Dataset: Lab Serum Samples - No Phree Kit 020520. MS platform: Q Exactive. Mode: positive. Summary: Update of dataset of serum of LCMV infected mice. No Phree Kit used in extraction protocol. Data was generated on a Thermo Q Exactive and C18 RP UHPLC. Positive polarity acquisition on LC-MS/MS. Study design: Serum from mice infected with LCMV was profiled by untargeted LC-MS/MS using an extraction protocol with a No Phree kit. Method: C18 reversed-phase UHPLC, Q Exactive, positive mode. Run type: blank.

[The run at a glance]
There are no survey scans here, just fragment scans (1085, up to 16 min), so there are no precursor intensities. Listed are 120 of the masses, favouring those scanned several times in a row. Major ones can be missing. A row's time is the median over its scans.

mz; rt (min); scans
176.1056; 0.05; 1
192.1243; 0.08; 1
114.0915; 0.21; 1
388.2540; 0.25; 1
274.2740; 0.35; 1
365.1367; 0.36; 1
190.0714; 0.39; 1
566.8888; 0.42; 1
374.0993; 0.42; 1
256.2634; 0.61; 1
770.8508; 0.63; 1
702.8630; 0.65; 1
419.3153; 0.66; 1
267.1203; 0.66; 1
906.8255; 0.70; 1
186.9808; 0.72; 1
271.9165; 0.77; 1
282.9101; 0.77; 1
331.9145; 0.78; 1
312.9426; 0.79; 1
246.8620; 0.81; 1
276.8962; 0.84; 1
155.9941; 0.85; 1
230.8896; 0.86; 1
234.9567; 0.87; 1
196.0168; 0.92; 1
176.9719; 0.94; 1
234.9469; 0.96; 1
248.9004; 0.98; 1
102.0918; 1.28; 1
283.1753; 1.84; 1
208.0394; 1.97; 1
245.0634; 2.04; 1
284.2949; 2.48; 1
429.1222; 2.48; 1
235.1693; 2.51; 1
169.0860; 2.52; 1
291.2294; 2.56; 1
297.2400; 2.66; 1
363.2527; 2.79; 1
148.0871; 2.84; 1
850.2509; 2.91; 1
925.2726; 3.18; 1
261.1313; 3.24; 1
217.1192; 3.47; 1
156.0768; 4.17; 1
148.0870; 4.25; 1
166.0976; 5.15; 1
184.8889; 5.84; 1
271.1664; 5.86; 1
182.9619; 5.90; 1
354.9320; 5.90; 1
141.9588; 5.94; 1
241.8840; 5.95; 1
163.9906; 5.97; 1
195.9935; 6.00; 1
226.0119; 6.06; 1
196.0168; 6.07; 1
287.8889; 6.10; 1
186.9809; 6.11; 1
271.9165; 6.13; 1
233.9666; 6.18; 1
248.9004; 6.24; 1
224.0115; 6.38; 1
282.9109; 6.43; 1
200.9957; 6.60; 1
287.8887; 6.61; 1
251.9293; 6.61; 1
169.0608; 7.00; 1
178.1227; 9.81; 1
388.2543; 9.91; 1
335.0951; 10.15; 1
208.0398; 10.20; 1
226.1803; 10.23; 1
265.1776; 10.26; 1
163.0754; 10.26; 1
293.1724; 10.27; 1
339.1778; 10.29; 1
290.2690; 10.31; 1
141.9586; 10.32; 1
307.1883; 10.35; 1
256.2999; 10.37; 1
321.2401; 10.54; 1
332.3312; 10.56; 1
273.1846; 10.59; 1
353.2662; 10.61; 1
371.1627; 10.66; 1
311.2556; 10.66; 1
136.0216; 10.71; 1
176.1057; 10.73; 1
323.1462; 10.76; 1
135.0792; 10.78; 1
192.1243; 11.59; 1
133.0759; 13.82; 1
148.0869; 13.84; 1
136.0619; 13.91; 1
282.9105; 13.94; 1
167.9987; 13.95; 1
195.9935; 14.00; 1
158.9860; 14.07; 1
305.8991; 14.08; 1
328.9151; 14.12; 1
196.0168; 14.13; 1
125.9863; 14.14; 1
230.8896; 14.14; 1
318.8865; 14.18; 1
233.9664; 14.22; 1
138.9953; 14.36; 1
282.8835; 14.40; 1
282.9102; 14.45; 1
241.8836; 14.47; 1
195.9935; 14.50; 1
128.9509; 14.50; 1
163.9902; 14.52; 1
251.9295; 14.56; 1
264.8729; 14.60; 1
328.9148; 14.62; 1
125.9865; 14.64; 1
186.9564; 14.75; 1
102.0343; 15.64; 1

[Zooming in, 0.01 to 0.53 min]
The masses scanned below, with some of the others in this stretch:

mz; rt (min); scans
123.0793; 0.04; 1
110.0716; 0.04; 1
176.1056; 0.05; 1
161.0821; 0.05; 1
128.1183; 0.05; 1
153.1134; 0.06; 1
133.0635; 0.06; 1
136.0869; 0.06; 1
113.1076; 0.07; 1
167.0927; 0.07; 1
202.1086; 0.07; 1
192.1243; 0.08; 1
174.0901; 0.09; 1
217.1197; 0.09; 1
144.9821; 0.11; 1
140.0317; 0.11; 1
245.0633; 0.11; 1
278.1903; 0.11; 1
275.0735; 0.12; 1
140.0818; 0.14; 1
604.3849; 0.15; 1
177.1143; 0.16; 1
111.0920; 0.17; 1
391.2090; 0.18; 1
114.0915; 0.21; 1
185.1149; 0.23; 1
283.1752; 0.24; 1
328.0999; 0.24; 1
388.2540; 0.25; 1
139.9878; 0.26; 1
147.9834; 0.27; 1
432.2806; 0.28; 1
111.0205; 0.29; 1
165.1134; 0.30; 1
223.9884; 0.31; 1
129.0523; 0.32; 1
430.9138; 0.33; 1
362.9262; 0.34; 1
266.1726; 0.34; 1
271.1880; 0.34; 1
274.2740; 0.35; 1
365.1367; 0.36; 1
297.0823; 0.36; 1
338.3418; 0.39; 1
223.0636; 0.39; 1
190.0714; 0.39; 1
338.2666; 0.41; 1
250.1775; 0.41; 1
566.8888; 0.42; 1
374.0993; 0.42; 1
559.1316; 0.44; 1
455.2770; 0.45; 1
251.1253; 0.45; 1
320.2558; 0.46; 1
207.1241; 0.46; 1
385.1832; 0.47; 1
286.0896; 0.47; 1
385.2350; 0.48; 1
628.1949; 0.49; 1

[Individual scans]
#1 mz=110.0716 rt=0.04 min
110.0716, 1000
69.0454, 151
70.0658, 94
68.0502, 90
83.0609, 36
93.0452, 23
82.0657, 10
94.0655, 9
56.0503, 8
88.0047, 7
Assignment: Composition C5H8N3+; not identified further. (p = 1.00).
Peak assignments:
56.0503 C3H6N+ (C2H2N2 lost)
68.0502 C4H6N+ (CH2N2 lost)
69.0454 C3H5N2+ (C2H3N lost)
70.0658 C4H8N+ (CN2 lost)
83.0609 C4H7N2+ (HCN lost)
93.0452 C5H5N2+ (NH3 lost)
110.0716 C5H8N3+ precursor

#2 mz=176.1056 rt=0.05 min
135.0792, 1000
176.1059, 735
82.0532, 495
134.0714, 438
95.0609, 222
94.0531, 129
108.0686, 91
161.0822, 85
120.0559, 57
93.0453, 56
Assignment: Low-mass fragments fit 134.0714 C7H8N3+, 120.0559 C6H6N3+. No confident formula. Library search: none.

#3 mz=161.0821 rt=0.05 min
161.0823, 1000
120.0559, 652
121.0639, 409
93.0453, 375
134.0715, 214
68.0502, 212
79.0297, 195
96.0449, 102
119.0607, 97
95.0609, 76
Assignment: Composition C8H9N4+; not identified further. (p = 1.00).
Peak assignments:
68.0502 C4H6N+ (C4H3N3 lost)
79.0297 C4H3N2+ (C4H6N2 lost)
93.0453 C5H5N2+ (C3H4N2 lost)
95.0609 C5H7N2+ (C3H2N2 lost)
119.0607 C7H7N2+ (CH2N2 lost)
120.0559 C6H6N3+ (C2H3N lost)
121.0639 C6H7N3+•
134.0715 C7H8N3+ (HCN lost)
161.0823 C8H9N4+ precursor

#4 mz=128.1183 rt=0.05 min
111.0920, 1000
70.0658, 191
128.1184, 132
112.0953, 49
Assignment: Composition C6H14N3+; not identified further. (p = 1.00).
Peak assignments:
70.0658 C4H8N+ (C2H6N2 lost)
111.0920 C6H11N2+ (NH3 lost)
128.1184 C6H14N3+ precursor
Candidates for C6H13N3 [M+H]+, with the chance of each:
(2-methyl-1,4,5,6-tetrahydropyrimidin-6-yl)methanamine, CC1=NCCC(CN)N1: 0.06
3-(3-aminopropylamino)propanenitrile, N#CCCNCCCN: 0.06
other: 0.88

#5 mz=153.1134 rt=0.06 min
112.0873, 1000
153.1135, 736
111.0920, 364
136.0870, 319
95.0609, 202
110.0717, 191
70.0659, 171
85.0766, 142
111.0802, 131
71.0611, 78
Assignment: Composition C7H13N4+; not identified further. (p = 1.00).
Peak assignments:
70.0659 C4H8N+ (C3H5N3 lost)
71.0611 C3H7N2+ (C4H6N2 lost)
85.0766 C4H9N2+ (C3H4N2 lost)
95.0609 C5H7N2+ (C2H6N2 lost)
110.0717 C5H8N3+ (C2H5N lost)
111.0920 C6H11N2+ (CH2N2 lost)
112.0873 C5H10N3+ (C2H3N lost)
136.0870 C7H10N3+ (NH3 lost)
153.1135 C7H13N4+ precursor

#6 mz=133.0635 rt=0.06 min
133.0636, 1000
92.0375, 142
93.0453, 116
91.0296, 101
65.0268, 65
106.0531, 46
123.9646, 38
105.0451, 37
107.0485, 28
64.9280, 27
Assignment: Precursor loses HCN to 106.0531. Low-mass fragments fit 105.0451 C6H5N2+, 93.0453 C5H5N2+, 91.0296 C5H3N2+. No confident formula. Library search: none.

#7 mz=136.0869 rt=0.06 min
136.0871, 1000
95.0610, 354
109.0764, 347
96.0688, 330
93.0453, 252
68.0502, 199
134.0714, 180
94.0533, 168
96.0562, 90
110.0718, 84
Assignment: Composition C7H10N3+; not identified further. (p = 1.00).
Peak assignments:
68.0502 C4H6N+ (C3H4N2 lost)
93.0453 C5H5N2+ (C2H5N lost)
94.0533 C5H6N2+•
95.0610 C5H7N2+ (C2H3N lost)
96.0562 C4H6N3+ (C3H4 lost)
109.0764 C6H9N2+ (HCN lost)
110.0718 C5H8N3+ (C2H2 lost)
136.0871 C7H10N3+ precursor

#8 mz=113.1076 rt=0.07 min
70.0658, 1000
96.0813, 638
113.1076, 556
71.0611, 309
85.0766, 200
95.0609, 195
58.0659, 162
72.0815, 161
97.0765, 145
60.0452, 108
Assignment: Likely formula C6H12N2 ([M+H]+, ion C6H13N2+). (p = 0.93).
Peak assignments:
58.0659 C3H8N+ (C3H5N lost)
70.0658 C4H8N+ (C2H5N lost)
71.0611 C3H7N2+ (C3H6 lost)
72.0815 C4H10N+ (C2H3N lost)
85.0766 C4H9N2+ (C2H4 lost)
96.0813 C6H10N+ (NH3 lost)
97.0765 C5H9N2+ (CH4 lost)
113.1076 C6H13N2+ precursor

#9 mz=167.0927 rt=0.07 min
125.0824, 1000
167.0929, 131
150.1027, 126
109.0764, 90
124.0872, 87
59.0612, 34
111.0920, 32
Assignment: Likely formula C7H10N4O ([M+H]+, ion C7H11N4O+). (p = 0.91).
Peak assignments:
109.0764 C6H9N2+ (CH2N2O lost)
124.0872 C6H10N3+ (HNCO lost)
125.0824 C5H9N4+ (C2H2O lost)
167.0929 C7H11N4O+ precursor
Candidates for C7H10N4O [M+H]+, with the chance of each:
CC(=O)Nc1nc(C)nc(C)n1 (in silico): 0.09
CC(=O)Nc1nnc(C)c(C)n1 (in silico): 0.05
N-(4-amino-2-methylpyrimidin-5-yl)acetamide, CC(=O)Nc1cnc(C)nc1N: 0.04
other: 0.82

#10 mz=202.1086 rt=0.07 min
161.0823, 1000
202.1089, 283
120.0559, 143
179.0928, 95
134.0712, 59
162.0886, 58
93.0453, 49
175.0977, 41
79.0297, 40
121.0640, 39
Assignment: Composition C10H12N5+; not identified further. (p = 0.99).
Peak assignments:
79.0297 C4H3N2+
93.0453 C5H5N2+
120.0559 C6H6N3+ (C4H6N2 lost)
134.0712 C7H8N3+ (C3H4N2 lost)
161.0823 C8H9N4+ (C2H3N lost)
175.0977 C9H11N4+ (HCN lost)
202.1089 C10H12N5+ precursor

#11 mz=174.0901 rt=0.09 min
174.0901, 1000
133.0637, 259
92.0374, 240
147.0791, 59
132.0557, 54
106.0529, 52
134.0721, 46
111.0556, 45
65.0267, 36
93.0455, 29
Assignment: Precursor loses HCN to 147.0791. Low-mass fragments fit 134.0721 C7H8N3+, 132.0557 C7H6N3+. No confident formula. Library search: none.

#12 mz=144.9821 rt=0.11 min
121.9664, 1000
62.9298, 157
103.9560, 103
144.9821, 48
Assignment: Reads as inorganic or metal-containing ion. (p = 0.80)

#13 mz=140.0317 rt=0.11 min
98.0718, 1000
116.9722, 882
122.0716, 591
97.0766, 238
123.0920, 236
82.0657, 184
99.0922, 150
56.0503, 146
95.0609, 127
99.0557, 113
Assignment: No confident formula. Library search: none.

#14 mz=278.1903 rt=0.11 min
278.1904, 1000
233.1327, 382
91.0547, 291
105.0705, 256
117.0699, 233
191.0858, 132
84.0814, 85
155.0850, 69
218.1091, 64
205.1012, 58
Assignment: Composition C20H24N+; not identified further. (p = 1.00). Class: Dibenzocycloheptenes.
Peak assignments:
84.0814 C5H10N+
91.0547 C7H7+
105.0705 C8H9+
117.0699 C9H9+
191.0858 C15H11+ (C5H13N lost)
205.1012 C16H13+ (C4H11N lost)
218.1091 C17H14+•
233.1327 C18H17+ (C2H7N lost)
278.1904 C20H24N+ precursor

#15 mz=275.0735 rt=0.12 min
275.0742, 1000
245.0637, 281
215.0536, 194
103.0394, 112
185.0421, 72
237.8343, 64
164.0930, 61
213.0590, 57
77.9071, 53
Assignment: Best ion formula, uncertain: C9H16NaO8+. (p = 0.62).
Peak assignments:
103.0394 C4H7O3+
185.0421 C6H10NaO5+ (C3H6O3 lost)
215.0536 C7H12NaO6+ (C2H4O2 lost)
245.0637 C8H14NaO7+ (CH2O lost)
275.0742 C9H16NaO8+ precursor
Candidates for C9H16O8 [M+Na]+, with the chance of each:
acetyloxymethoxymethoxymethoxymethoxymethyl acetate, CC(=O)OCOCOCOCOCOC(C)=O: 0.14
other: 0.86

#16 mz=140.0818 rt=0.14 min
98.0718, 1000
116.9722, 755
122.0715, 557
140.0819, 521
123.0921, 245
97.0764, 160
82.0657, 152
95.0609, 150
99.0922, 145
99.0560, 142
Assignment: Likely formula C6H9N3O ([M+H]+, ion C6H10N3O+). (p = 0.97). Class: Organonitrogen compounds.
Peak assignments:
82.0657 C5H8N+ (CH2N2O lost)
95.0609 C5H7N2+ (CH3NO lost)
97.0764 C5H9N2+ (HNCO lost)
98.0718 C4H8N3+ (C2H2O lost)
99.0560 C4H7N2O+ (C2H3N lost)
122.0715 C6H8N3+ (H2O lost)
140.0819 C6H10N3O+ precursor

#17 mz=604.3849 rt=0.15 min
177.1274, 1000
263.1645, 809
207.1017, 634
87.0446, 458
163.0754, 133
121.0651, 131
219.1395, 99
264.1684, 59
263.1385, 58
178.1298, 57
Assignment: Cc1cc(CCC(=O)OCCOCCOCCOC(=O)CCc2cc(C)c(O)c(C(C)(C)C)c2)cc(C(C)(C)C)c1O or a close isomer (C34H50O8, [M+NH4]+). (p = 0.94).
Peak assignments:
87.0446 C4H7O2+
121.0651 C8H9O+
163.0754 C10H11O2+
177.1274 C12H17O+
207.1017 C12H15O3+
219.1395 C14H19O2+
263.1645 C16H23O3+
Candidates for C34H50O8 [M+NH4]+, with the chance of each:
Cc1cc(CCC(=O)OCCOCCOCCOC(=O)CCc2cc(C)c(O)c(C(C)(C)C)c2)cc(C(C)(C)C)c1O: 0.42
other: 0.58

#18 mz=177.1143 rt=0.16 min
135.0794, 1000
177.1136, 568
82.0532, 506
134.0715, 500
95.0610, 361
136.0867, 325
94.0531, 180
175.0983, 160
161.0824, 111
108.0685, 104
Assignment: Low-mass fragments fit 161.0824 C8H9N4+, 134.0715 C7H8N3+, 95.0610 C5H7N2+. No confident formula. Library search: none.

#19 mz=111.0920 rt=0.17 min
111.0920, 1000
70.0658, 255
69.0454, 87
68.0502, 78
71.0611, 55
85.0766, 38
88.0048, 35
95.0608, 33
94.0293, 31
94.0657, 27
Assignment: Composition C6H11N2+; not identified further. (p = 1.00).
Peak assignments:
68.0502 C4H6N+ (C2H5N lost)
69.0454 C3H5N2+ (C3H6 lost)
70.0658 C4H8N+ (C2H3N lost)
71.0611 C3H7N2+ (C3H4 lost)
85.0766 C4H9N2+ (C2H2 lost)
94.0657 C6H8N+ (NH3 lost)
95.0608 C5H7N2+ (CH4 lost)
111.0920 C6H11N2+ precursor

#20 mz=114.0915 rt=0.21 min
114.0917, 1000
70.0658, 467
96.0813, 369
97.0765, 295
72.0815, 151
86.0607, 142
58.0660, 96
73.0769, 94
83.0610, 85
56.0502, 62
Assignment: Likely formula C6H11NO ([M+H]+, ion C6H12NO+). (p = 0.76).
Peak assignments:
56.0502 C3H6N+ (C3H6O lost)
58.0660 C3H8N+ (C3H4O lost)
70.0658 C4H8N+ (C2H4O lost)
72.0815 C4H10N+ (C2H2O lost)
86.0607 C4H8NO+ (C2H4 lost)
96.0813 C6H10N+ (H2O lost)
114.0917 C6H12NO+ precursor
Candidates for C6H11NO [M+H]+, with the chance of each:
Caprolactam, OC1=NCCCCC1: 0.39
3-iminohexan-2-one, CCCC(=N)C(C)=O: 0.04
other: 0.57

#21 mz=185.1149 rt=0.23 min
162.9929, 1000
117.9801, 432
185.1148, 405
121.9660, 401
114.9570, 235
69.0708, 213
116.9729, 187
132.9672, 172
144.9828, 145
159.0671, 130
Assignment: No confident formula. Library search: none.

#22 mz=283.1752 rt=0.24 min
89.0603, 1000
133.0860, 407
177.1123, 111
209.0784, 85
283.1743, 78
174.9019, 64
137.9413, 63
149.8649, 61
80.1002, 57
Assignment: [M+H]+ of C12H26O7, probably Hexaethylene glycol, OCCOCCOCCOCCOCCOCCO. (p = 0.81).
Peak assignments:
89.0603 C4H9O2+ (piece *CCOCCO)
133.0860 C6H13O3+ (piece *CCOCCOCCO)
177.1123 C8H17O4+ (piece *CCOCCOCCOCCO)
283.1743 C12H27O7+ precursor
Candidates for C12H26O7 [M+H]+, with the chance of each:
Hexaethylene glycol, OCCOCCOCCOCCOCCOCCO: 0.81
other: 0.19

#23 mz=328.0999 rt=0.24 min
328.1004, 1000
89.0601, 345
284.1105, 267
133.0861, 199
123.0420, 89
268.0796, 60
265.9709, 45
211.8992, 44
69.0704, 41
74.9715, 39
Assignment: Precursor loses CO2 to 284.1105, C2H4O2 to 268.0796. Low-mass fragments fit 133.0861 C6H13O3+, 89.0601 C4H9O2+, 69.0704 C5H9+. Possible markers: 133.0861 (polyethylene glycol unit), 89.0601 (polyethylene glycol unit). Candidate ion formulas, none certain: C12H19NNaO8+, score 0.30. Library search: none.

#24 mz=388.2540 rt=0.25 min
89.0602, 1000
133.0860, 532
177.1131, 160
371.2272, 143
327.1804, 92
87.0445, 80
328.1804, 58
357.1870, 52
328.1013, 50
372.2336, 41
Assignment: [M+NH4]+ of C16H34O9, probably Octaethylene glycol, OCCOCCOCCOCCOCCOCCOCCOCCO. (p = 0.88).
Peak assignments:
87.0445 C4H7O2+
89.0602 C4H9O2+ (piece *CCOCCO)
133.0860 C6H13O3+ (piece *CCOCCOCCO)
177.1131 C8H17O4+ (piece *CCOCCOCCOCCO)
Candidates for C16H34O9 [M+NH4]+, with the chance of each:
Octaethylene glycol, OCCOCCOCCOCCOCCOCCOCCOCCO: 0.88
other: 0.12

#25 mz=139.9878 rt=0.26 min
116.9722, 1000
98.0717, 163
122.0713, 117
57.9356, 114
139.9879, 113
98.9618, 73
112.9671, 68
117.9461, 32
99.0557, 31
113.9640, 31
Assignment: Reads as nickel adduct ion (NiC4H6N2+). (p = 0.60)

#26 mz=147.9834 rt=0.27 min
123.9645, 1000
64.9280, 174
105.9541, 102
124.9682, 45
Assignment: Reads as inorganic or metal-containing ion. (p = 0.80)

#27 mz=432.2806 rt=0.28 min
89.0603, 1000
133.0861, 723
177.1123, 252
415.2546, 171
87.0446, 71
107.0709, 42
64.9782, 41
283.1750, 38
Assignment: Nonaethylene glycol, OCCOCCOCCOCCOCCOCCOCCOCCOCCO or a close isomer (C18H38O10, [M+NH4]+). (p = 0.94).
Peak assignments:
87.0446 C4H7O2+
89.0603 C4H9O2+
107.0709 C4H11O3+
133.0861 C6H13O3+
177.1123 C8H17O4+
415.2546 C18H39O10+ (NH3 lost)
Candidates for C18H38O10 [M+NH4]+, with the chance of each:
Nonaethylene glycol, OCCOCCOCCOCCOCCOCCOCCOCCOCCO: 0.44
other: 0.56

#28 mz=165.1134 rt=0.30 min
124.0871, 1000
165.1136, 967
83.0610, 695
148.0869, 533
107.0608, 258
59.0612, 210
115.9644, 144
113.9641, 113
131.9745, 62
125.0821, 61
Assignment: Composition C8H13N4+; not identified further. (p = 1.00).
Peak assignments:
59.0612 C2H7N2+
83.0610 C4H7N2+ (C4H6N2 lost)
107.0608 C6H7N2+ (C2H6N2 lost)
124.0871 C6H10N3+ (C2H3N lost)
125.0821 C5H9N4+ (C3H4 lost)
148.0869 C8H10N3+ (NH3 lost)
165.1136 C8H13N4+ precursor

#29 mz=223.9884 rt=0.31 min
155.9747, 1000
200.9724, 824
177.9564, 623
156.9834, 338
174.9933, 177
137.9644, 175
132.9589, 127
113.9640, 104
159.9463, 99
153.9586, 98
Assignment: Reads as inorganic or metal-containing ion. (p = 0.80)

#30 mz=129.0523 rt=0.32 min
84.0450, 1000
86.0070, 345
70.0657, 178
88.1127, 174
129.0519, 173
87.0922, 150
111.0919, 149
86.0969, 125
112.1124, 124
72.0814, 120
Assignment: Low-mass fragments fit 84.0450 C4H6NO+. Possible markers: 84.0450 (glutamate or glutamine fragment). No confident formula. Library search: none.

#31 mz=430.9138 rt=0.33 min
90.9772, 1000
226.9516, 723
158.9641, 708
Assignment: Reads as salt cluster ion. (p = 0.84)

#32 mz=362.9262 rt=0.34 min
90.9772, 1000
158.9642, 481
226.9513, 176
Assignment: Reads as salt cluster ion. (p = 0.80)

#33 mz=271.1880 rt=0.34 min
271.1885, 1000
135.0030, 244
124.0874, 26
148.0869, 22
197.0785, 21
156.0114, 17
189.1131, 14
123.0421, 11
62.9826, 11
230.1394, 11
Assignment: Low-mass fragments fit 148.0869 C8H10N3+, 124.0874 C6H10N3+. No confident formula. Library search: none.

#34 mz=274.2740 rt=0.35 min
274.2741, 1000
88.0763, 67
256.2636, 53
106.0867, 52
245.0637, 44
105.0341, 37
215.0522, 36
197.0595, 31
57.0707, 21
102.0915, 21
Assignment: Tentatively Lauryldiethanolamine, CCCCCCCCCCCCN(CCO)CCO or a related isomer (C16H35NO2, [M+H]+).

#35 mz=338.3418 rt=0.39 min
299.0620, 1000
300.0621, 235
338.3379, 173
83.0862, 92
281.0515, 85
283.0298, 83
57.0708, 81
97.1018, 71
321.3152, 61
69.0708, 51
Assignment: Composition C22H44NO+; not identified further. Some main peaks are unassigned, so the spectrum may be mixed.

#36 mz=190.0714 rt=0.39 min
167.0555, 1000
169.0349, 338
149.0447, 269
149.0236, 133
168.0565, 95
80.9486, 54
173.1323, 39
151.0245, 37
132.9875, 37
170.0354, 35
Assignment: Reads as siloxane background ion. (p = 0.95)

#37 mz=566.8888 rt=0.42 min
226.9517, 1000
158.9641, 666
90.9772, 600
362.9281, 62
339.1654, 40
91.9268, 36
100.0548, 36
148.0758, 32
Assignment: Reads as salt cluster ion. (p = 0.80)

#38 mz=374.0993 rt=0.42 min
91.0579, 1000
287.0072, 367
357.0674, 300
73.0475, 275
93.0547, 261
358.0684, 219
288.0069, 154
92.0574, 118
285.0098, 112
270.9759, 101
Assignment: Candidate ion formulas, none certain: C15H18F2N3O4S+, score 0.60; C18H20N3O2S2+, score 0.17. If right, neutral C15H17F2N3O4S, [M+H]+. If C15H18F2N3O4S+: assigned product ions: 358.0684 C14H14F2N3O4S+, 93.0547 C3H9O3+, 91.0579 C4H11S+. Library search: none.

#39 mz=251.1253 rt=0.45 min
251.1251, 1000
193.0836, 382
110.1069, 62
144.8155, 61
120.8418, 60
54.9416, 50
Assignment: Composition C12H20NaO4+; not identified further. (p = 0.91).
Peak assignments:
193.0836 C9H14NaO3+ (C3H6O lost)
251.1251 C12H20NaO4+ precursor

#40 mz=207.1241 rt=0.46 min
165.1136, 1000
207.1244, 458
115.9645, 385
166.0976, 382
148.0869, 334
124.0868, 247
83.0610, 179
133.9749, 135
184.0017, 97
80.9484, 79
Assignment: Composition C10H15N4O+; not identified further. (p = 0.95).
Peak assignments:
83.0610 C4H7N2+
124.0868 C6H10N3+ (C4H5NO lost)
148.0869 C8H10N3+ (C2H5NO lost)
165.1136 C8H13N4+ (C2H2O lost)
166.0976 C8H12N3O+ (C2H3N lost)
207.1244 C10H15N4O+ precursor

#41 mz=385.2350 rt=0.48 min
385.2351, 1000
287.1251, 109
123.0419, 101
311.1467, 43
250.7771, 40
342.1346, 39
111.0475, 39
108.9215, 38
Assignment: Composition C22H34NaO4+; not identified further.

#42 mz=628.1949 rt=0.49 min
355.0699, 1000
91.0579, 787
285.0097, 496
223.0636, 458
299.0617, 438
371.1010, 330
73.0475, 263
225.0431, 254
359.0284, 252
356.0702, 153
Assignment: Reads as siloxane background ion. (p = 0.95)

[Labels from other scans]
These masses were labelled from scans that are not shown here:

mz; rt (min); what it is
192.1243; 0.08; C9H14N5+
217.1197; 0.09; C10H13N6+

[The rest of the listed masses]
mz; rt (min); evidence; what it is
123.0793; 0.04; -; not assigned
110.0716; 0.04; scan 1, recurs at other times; C5H8N3+ (perhaps background, or a peak's tail)
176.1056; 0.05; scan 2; not assigned
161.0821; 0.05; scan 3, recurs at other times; C8H9N4+ (perhaps background, or a peak's tail)
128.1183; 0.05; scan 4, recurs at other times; C6H14N3+ (perhaps background, or a peak's tail)
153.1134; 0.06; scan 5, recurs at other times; C7H13N4+ (perhaps background, or a peak's tail)
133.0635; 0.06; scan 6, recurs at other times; not assigned (perhaps background, or a peak's tail)
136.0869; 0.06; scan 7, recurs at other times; C7H10N3+ (perhaps background, or a peak's tail)
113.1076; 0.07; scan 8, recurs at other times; probably C6H12N2 [M+H]+ (perhaps background, or a peak's tail)
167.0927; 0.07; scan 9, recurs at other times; probably C7H10N4O [M+H]+ (perhaps background, or a peak's tail)
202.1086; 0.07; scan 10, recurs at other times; C10H12N5+ (perhaps background, or a peak's tail)
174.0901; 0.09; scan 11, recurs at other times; not assigned (perhaps background, or a peak's tail)
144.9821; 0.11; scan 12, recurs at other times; probably an inorganic or metal-containing ion (perhaps background, or a peak's tail)
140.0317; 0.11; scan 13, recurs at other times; not assigned (perhaps background, or a peak's tail)
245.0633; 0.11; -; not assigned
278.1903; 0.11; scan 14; C20H24N+
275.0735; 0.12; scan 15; tentatively C9H16NaO8+
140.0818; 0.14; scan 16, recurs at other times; probably C6H9N3O [M+H]+ (perhaps background, or a peak's tail)
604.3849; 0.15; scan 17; Cc1cc(CCC(=O)OCCOCCOCCOC(=O)CCc2cc(C)c(O)c(C(C)(C)C)c2)cc(C(C)(C)C)c1O or an isomer, C34H50O8 [M+NH4]+, usually a lab contaminant
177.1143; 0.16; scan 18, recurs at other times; not assigned (perhaps background, or a peak's tail)
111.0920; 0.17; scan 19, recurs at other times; C6H11N2+ (perhaps background, or a peak's tail)
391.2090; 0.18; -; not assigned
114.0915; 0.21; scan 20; probably C6H11NO [M+H]+
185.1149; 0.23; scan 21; not assigned
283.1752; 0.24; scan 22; likely Hexaethylene glycol, C12H26O7 [M+H]+, usually a lab contaminant
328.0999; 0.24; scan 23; not assigned
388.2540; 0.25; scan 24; likely Octaethylene glycol, C16H34O9 [M+NH4]+, usually a lab contaminant
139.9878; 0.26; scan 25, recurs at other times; probably a nickel adduct ion (perhaps background, or a peak's tail)
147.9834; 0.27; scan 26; probably an inorganic or metal-containing ion
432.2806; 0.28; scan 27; Nonaethylene glycol or an isomer, C18H38O10 [M+NH4]+, usually a lab contaminant
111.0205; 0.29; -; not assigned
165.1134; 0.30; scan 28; C8H13N4+
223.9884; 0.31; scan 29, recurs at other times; probably an inorganic or metal-containing ion (perhaps background, or a peak's tail)
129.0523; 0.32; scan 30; not assigned
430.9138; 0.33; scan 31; probably a salt cluster ion
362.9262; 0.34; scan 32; probably a salt cluster ion
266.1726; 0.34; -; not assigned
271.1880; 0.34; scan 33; not assigned
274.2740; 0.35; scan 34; tentatively Lauryldiethanolamine or an isomer, C16H35NO2 [M+H]+, usually a lab contaminant
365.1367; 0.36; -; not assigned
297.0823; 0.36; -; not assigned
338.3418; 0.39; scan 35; probably C22H44NO+ (the spectrum may be mixed)
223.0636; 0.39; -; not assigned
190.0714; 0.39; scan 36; probably a siloxane background ion
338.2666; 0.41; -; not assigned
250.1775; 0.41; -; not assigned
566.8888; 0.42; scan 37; probably a salt cluster ion
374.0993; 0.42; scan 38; not assigned
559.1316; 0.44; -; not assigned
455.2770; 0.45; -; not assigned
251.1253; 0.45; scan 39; C12H20NaO4+
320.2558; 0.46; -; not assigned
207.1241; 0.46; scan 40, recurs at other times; C10H15N4O+ (perhaps background, or a peak's tail)
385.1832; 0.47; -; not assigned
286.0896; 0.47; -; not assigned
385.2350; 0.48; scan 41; probably C22H34NaO4+
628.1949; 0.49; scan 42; probably a siloxane background ion